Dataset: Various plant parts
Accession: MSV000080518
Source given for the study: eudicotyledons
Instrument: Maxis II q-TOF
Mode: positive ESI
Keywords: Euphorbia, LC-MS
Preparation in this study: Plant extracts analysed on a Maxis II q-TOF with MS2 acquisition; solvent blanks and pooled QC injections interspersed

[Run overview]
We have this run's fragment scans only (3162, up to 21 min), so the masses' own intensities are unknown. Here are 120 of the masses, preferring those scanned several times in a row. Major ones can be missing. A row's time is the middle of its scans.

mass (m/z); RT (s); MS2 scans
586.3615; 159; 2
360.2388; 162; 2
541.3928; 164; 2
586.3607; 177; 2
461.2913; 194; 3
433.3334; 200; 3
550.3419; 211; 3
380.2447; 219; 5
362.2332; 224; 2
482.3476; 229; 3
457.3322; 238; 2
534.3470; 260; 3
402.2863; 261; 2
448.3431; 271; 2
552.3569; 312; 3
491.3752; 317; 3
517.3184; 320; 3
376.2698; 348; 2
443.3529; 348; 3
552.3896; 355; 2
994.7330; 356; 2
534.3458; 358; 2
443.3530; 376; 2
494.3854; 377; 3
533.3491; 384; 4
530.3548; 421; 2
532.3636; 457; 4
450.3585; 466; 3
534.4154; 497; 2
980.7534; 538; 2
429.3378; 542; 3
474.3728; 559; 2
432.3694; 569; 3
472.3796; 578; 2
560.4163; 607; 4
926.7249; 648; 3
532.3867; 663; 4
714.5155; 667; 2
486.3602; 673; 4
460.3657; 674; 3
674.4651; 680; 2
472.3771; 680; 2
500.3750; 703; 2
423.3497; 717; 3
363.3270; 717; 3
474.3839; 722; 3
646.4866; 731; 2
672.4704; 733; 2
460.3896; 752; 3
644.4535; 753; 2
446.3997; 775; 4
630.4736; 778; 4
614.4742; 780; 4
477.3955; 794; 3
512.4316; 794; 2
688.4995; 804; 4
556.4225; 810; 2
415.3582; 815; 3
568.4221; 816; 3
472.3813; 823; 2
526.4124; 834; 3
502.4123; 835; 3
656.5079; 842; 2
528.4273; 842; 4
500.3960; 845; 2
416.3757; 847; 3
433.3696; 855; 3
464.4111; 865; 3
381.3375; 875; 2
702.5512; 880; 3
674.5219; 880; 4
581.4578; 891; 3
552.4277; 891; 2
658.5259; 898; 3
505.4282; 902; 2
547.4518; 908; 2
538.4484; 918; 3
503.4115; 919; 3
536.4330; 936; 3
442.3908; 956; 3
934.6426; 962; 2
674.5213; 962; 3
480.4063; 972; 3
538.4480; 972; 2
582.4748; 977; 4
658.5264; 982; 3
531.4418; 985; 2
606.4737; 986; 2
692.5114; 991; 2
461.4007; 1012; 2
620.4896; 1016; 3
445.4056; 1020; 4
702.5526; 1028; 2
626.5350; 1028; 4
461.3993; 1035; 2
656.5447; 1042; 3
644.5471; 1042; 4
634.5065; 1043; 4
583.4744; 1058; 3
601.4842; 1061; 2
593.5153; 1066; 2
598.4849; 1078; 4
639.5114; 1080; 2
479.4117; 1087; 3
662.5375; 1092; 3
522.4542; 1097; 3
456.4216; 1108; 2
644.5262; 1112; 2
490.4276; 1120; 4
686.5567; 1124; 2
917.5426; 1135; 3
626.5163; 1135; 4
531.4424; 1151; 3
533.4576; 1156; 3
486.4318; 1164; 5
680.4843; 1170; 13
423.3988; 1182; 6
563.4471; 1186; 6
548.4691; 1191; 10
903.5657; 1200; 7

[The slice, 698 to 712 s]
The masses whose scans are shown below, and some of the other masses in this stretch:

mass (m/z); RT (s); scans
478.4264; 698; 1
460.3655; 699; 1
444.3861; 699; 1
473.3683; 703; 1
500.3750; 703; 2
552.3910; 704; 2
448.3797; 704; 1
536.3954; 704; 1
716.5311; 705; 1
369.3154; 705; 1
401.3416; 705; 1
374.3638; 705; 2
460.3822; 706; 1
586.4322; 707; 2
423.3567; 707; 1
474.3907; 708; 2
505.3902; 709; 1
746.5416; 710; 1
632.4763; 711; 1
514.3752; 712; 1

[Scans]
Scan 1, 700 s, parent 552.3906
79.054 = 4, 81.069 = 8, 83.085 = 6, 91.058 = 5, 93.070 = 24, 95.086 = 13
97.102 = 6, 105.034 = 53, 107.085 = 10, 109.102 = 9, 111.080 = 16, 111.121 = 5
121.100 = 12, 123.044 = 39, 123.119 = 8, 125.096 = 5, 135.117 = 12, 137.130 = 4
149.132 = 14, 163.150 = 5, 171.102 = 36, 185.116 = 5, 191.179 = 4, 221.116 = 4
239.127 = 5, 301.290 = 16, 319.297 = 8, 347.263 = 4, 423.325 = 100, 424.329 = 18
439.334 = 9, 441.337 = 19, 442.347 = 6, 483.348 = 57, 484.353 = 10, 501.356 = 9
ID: Ranked ion formulas (unconfirmed): C31H54NO7+ 0.73. Under C31H54NO7+: peaks explained: 441.337 C29H45O3+, 423.325 C29H43O2+, 301.290 C22H37+, 239.127 C13H19O4+, 171.102 C9H15O3+, 125.096 C8H13O+, 123.044 C7H7O2+, 109.102 C8H13+, 107.085 C8H11+, 105.034 C7H5O+, 97.102 C7H13+, 95.086 C7H11+, 93.070 C7H9+, 79.054 C6H7+.

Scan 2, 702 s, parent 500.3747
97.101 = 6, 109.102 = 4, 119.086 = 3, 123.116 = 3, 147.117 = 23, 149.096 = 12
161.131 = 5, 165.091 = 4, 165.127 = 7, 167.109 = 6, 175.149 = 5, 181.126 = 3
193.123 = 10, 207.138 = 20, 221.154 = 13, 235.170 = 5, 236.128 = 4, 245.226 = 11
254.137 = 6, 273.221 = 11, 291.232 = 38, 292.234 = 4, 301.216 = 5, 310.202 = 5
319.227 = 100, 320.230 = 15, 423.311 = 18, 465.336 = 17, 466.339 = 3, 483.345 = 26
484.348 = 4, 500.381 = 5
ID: C31H50NO4+; most likely C31H46O4 as [M+NH4]+. No structure assigned.
Peak formulas, by exact mass: 97.101 = C7H13+ | 109.102 = C8H13+ | 149.096 = C10H13O+ | 193.123 = C12H17O2+ | 207.138 = C13H19O2+ | 221.154 = C14H21O2+ | 235.170 = C15H23O2+ | 236.128 = C13H18NO3+ | 245.226 = C18H29+ | 273.221 = C19H29O+ | 291.232 = C19H31O2+ | 301.216 = C20H29O2+ | 310.202 = C17H28NO4+ | 319.227 = C20H31O3+ | 465.336 = C31H45O3+ (H2O + NH3 lost) | 500.381 = C31H50NO4+ precursor

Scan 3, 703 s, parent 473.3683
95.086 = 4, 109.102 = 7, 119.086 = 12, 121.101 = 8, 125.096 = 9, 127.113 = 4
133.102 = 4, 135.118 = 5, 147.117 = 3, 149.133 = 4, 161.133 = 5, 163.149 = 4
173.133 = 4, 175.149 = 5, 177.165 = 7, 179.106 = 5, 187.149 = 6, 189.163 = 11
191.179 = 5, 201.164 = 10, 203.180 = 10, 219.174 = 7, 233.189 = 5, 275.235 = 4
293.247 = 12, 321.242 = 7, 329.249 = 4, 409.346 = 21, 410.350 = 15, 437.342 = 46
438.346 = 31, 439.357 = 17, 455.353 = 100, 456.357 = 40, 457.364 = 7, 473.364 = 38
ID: Low-mass fragments fit 119.086 C9H11+, 109.102 C8H13+.

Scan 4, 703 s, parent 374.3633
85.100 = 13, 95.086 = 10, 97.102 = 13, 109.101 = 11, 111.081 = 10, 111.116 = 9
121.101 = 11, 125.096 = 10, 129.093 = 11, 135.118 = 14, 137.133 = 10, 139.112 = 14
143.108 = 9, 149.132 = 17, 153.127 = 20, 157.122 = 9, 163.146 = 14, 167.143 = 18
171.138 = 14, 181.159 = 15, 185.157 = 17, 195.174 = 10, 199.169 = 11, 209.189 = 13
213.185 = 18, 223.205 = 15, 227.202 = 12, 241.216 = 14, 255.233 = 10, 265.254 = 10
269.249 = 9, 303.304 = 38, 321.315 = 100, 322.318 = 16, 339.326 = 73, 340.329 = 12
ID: C22H48NO3+; most likely C22H44O3 as [M+NH4]+. No structure assigned.
Peak formulas, by exact mass: 85.100 = C6H13+ | 95.086 = C7H11+ | 97.102 = C7H13+ | 109.101 = C8H13+ | 111.081 = C7H11O+ | 125.096 = C8H13O+ | 137.133 = C10H17+ | 139.112 = C9H15O+ | 143.108 = C8H15O2+ | 153.127 = C10H17O+ | 157.122 = C9H17O2+ | 167.143 = C11H19O+ | 171.138 = C10H19O2+ | 181.159 = C12H21O+ | 195.174 = C13H23O+ | 199.169 = C12H23O2+ | 303.304 = C22H39+ | 321.315 = C22H41O+ (2 H2O + NH3 lost) | 339.326 = C22H43O2+ (H2O + NH3 lost)

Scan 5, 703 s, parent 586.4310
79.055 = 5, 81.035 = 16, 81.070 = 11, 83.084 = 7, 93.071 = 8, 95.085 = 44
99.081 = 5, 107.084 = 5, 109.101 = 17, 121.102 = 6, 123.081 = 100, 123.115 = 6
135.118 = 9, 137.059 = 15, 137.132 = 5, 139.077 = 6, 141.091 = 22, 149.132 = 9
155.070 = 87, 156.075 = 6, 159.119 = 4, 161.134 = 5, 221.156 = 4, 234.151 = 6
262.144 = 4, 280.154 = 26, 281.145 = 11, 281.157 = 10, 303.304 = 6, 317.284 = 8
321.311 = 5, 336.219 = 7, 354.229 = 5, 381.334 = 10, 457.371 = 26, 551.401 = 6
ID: Low-mass fragments fit 95.085 C7H11+, 93.071 C7H9+, 81.070 C6H9+.

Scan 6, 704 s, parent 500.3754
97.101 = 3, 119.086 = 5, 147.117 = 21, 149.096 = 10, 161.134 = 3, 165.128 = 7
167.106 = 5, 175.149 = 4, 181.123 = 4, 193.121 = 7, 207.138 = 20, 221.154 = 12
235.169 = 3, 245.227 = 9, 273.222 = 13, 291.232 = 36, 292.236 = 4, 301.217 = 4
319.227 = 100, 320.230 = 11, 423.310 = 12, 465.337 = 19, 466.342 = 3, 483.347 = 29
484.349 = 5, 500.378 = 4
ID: C31H50NO4+; most likely C31H46O4 as [M+NH4]+. No structure assigned.
Peak formulas, by exact mass: 119.086 = C9H11+ | 149.096 = C10H13O+ | 165.128 = C11H17O+ | 207.138 = C13H19O2+ | 221.154 = C14H21O2+ | 245.227 = C18H29+ | 273.222 = C19H29O+ | 291.232 = C19H31O2+ | 319.227 = C20H31O3+ | 465.337 = C31H45O3+ (H2O + NH3 lost) | 483.347 = C31H47O4+ (NH3 lost) | 500.378 = C31H50NO4+ precursor

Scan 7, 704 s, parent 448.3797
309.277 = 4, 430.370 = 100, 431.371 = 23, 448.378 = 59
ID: The ion is C28H50NO3+.
Peak formulas, by exact mass: 430.370 = C28H48NO2+ (H2O lost) | 448.378 = C28H50NO3+ precursor

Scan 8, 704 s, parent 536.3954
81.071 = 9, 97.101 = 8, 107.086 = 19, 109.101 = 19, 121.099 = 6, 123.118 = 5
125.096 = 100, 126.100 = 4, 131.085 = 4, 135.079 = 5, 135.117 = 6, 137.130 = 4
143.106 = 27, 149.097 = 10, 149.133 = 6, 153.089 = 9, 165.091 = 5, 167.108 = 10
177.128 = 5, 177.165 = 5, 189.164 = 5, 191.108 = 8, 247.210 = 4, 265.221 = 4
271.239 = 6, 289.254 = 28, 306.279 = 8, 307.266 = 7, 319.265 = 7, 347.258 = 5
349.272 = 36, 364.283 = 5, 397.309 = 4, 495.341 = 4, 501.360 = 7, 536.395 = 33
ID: Tentative composition C31H54NO6+.
Peak formulas, by exact mass: 81.071 = C6H9+ | 97.101 = C7H13+ | 107.086 = C8H11+ | 109.101 = C8H13+ | 125.096 = C8H13O+ | 143.106 = C8H15O2+ | 149.097 = C10H13O+ | 165.091 = C10H13O2+ | 167.108 = C10H15O2+ | 177.128 = C12H17O+ | 177.165 = C13H21+ | 189.164 = C14H21+ | 191.108 = C12H15O2+ | 289.254 = C20H33O+ | 306.279 = C20H36NO+ | 307.266 = C20H35O2+ | 319.265 = C21H35O2+ | 347.258 = C22H35O3+ | 501.360 = C31H49O5+ (H2O + NH3 lost) | 536.395 = C31H54NO6+ precursor

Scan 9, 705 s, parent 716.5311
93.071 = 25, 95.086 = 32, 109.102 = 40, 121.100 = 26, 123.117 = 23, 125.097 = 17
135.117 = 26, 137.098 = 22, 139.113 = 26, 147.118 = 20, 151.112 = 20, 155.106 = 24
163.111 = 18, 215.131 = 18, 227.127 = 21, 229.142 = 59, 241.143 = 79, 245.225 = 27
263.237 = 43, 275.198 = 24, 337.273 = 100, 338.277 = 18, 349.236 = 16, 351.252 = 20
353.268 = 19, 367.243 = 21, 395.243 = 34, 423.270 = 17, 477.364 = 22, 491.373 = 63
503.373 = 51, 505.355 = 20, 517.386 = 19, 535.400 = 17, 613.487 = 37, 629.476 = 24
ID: Low-mass fragments fit 139.113 C9H15O+, 109.102 C8H13+, 95.086 C7H11+, 93.071 C7H9+.

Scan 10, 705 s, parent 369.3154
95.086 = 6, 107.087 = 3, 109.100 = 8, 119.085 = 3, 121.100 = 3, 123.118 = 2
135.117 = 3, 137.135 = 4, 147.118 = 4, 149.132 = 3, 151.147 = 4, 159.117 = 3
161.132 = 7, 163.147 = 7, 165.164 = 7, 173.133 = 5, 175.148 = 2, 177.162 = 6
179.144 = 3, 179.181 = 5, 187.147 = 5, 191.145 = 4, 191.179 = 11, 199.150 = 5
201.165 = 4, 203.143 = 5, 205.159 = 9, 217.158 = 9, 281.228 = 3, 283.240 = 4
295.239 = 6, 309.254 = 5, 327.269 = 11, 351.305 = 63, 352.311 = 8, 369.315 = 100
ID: Tentative composition C26H41O+.
Peak formulas, by exact mass: 95.086 = C7H11+ | 107.087 = C8H11+ | 119.085 = C9H11+ | 165.164 = C12H21+ | 173.133 = C13H17+ | 179.144 = C12H19O+ | 179.181 = C13H23+ | 191.145 = C13H19O+ | 191.179 = C14H23+ | 199.150 = C15H19+ | 201.165 = C15H21+ | 203.143 = C14H19O+ | 205.159 = C14H21O+ | 281.228 = C21H29+ (C5H12O lost) | 327.269 = C23H35O+ (C3H6 lost) | 351.305 = C26H39+ (H2O lost) | 369.315 = C26H41O+ precursor

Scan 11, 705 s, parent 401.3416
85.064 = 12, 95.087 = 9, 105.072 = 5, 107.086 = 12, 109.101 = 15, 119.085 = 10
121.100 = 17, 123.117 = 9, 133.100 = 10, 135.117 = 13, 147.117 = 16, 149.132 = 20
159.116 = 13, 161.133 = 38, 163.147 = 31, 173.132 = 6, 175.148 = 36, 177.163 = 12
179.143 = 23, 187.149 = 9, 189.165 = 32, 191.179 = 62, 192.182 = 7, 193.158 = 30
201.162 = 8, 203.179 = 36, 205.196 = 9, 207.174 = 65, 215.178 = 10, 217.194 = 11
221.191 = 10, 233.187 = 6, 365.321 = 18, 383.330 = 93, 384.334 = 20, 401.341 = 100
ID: C27H45O2+; most likely C27H44O2 as [M+H]+. No structure assigned.
Peak formulas, by exact mass: 85.064 = C5H9O+ | 95.087 = C7H11+ | 107.086 = C8H11+ | 109.101 = C8H13+ | 119.085 = C9H11+ | 173.132 = C13H17+ | 179.143 = C12H19O+ | 187.149 = C14H19+ | 189.165 = C14H21+ | 191.179 = C14H23+ | 193.158 = C13H21O+ | 203.179 = C15H23+ | 205.196 = C15H25+ | 207.174 = C14H23O+ | 221.191 = C15H25O+ | 365.321 = C27H41+ (2 H2O lost) | 383.330 = C27H43O+ (H2O lost) | 401.341 = C27H45O2+ precursor
Ranked candidates for C27H44O2 [M+H]+: CC1(C)C(O)CCC2(C)C1CCC1(C)C2CCC2C1(C)CCC1(C)CCC3OC321 (10%) | CC12CCC(=O)C1C1CCC3C4(C)CCC(O)C(C)(C)C4CCC3(C)C1(C)CC2 (9%) | other (81%)

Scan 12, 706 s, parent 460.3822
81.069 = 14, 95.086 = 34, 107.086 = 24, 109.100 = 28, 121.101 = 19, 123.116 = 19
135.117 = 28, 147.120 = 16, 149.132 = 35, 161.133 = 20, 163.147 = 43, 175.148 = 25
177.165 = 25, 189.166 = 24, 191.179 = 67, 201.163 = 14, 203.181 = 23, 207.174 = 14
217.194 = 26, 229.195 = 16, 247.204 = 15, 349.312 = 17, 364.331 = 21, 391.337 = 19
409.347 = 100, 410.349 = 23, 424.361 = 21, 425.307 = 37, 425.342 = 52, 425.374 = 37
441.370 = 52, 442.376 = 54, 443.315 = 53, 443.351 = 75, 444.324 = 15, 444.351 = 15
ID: The ion is C29H50NO3+. This scan alone may not settle the call.

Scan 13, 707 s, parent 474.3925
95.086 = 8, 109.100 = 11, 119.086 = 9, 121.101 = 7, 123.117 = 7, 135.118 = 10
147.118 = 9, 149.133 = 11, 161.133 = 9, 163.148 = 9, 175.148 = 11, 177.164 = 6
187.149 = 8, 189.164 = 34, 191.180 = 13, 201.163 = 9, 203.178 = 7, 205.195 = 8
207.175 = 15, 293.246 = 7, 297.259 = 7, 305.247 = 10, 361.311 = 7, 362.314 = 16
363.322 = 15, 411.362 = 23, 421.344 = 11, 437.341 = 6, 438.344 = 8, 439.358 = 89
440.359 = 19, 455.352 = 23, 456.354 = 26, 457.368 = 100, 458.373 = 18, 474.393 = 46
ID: C30H52NO3+; most likely C30H48O3 as [M+NH4]+. No structure assigned.
Peak formulas, by exact mass: 95.086 = C7H11+ | 119.086 = C9H11+ | 177.164 = C13H21+ | 187.149 = C14H19+ | 189.164 = C14H21+ | 191.180 = C14H23+ | 201.163 = C15H21+ | 205.195 = C15H25+ | 207.175 = C14H23O+ | 297.259 = C22H33+ | 305.247 = C20H33O2+ | 361.311 = C24H41O2+ | 411.362 = C29H47O+ (CH5NO2 lost) | 439.358 = C30H47O2+ (H2O + NH3 lost) | 457.368 = C30H49O3+ (NH3 lost) | 474.393 = C30H52NO3+ precursor

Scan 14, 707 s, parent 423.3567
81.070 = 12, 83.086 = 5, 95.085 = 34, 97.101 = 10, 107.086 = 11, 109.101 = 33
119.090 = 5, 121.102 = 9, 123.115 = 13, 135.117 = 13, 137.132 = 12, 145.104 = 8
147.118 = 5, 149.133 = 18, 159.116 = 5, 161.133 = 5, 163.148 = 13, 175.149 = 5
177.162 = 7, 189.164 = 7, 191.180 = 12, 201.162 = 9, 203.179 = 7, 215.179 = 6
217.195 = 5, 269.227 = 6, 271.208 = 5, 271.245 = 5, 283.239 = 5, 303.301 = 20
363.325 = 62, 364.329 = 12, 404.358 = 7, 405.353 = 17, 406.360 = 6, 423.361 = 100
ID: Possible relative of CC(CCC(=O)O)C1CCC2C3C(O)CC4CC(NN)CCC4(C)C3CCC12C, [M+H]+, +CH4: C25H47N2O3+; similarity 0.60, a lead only. Ranked ion formulas (unconfirmed): C25H47N2O3+ 0.14. Low-mass fragments fit 109.101 C8H13+, 107.086 C8H11+, 97.101 C7H13+, 95.085 C7H11+, 83.086 C6H11+, 81.070 C6H9+.

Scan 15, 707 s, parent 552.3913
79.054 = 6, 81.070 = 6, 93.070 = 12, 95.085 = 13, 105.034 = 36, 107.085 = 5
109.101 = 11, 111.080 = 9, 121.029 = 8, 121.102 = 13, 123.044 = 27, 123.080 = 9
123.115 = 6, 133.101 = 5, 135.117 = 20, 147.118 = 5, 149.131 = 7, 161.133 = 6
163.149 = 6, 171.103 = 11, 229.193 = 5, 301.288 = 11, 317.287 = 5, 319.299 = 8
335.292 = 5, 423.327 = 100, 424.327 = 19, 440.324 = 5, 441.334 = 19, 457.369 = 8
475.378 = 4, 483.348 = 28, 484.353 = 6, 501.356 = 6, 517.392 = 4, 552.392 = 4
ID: Low-mass fragments fit 171.103 C9H15O3+, 109.101 C8H13+, 107.085 C8H11+, 95.085 C7H11+, 93.070 C7H9+, 81.070 C6H9+, 79.054 C6H7+.

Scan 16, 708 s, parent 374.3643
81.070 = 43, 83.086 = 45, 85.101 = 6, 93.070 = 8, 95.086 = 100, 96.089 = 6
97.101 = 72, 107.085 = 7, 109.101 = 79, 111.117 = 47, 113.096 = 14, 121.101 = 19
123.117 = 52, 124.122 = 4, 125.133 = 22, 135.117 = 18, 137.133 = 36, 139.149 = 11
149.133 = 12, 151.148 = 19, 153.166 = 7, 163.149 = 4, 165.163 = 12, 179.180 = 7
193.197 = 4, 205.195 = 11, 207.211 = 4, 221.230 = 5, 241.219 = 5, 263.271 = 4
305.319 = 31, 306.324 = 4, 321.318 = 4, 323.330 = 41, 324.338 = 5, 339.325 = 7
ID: Tentative composition C22H48NO3+.
Peak formulas, by exact mass: 81.070 = C6H9+ | 83.086 = C6H11+ | 85.101 = C6H13+ | 93.070 = C7H9+ | 95.086 = C7H11+ | 97.101 = C7H13+ | 107.085 = C8H11+ | 109.101 = C8H13+ | 111.117 = C8H15+ | 113.096 = C7H13O+ | 125.133 = C9H17+ | 137.133 = C10H17+ | 139.149 = C10H19+ | 151.148 = C11H19+ | 179.180 = C13H23+ | 193.197 = C14H25+ | 205.195 = C15H25+ | 339.325 = C22H43O2+ (H2O + NH3 lost)

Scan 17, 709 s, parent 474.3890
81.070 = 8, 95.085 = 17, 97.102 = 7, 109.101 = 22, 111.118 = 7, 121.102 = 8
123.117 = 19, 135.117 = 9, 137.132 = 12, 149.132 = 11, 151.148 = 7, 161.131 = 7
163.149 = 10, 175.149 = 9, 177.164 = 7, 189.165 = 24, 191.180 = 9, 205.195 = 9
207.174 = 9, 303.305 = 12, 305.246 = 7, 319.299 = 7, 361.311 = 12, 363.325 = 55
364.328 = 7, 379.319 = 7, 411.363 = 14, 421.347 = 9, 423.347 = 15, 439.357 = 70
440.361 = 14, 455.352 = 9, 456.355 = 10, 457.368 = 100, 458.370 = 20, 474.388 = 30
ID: Low-mass fragments fit 111.118 C8H15+, 109.101 C8H13+, 97.102 C7H13+, 95.085 C7H11+, 81.070 C6H9+.

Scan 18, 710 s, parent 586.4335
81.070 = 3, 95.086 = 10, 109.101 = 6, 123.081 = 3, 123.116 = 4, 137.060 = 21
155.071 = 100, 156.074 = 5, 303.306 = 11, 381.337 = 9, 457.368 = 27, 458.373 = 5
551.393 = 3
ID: Tentative composition C32H60NO8+.
Peak formulas, by exact mass: 95.086 = C7H11+ | 109.101 = C8H13+ | 137.060 = C8H9O2+ | 155.071 = C8H11O3+ | 303.306 = C22H39+ | 381.337 = C24H45O3+ | 457.368 = C30H49O3+

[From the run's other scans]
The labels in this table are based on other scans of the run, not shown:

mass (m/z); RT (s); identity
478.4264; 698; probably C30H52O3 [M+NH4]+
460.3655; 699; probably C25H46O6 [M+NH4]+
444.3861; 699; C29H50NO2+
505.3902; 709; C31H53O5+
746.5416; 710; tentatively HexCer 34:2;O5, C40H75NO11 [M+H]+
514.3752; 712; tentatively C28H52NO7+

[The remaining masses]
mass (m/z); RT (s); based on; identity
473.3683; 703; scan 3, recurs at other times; unlabelled (perhaps background, or a peak's tail)
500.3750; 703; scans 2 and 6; probably C31H46O4 [M+NH4]+
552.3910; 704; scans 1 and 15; unlabelled
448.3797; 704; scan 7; C28H50NO3+
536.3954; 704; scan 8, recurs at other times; tentatively C31H54NO6+ (perhaps background, or a peak's tail)
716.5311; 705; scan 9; unlabelled
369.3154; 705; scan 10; tentatively C26H41O+
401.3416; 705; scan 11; probably C27H44O2 [M+H]+
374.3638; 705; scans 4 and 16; probably C22H44O3 [M+NH4]+
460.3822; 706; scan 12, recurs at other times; probably C29H50NO3+ (perhaps background, or a peak's tail)
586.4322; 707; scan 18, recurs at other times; tentatively C32H60NO8+ (perhaps background, or a peak's tail)
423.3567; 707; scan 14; unlabelled
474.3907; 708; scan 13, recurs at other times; probably C30H48O3 [M+NH4]+ (perhaps background, or a peak's tail)
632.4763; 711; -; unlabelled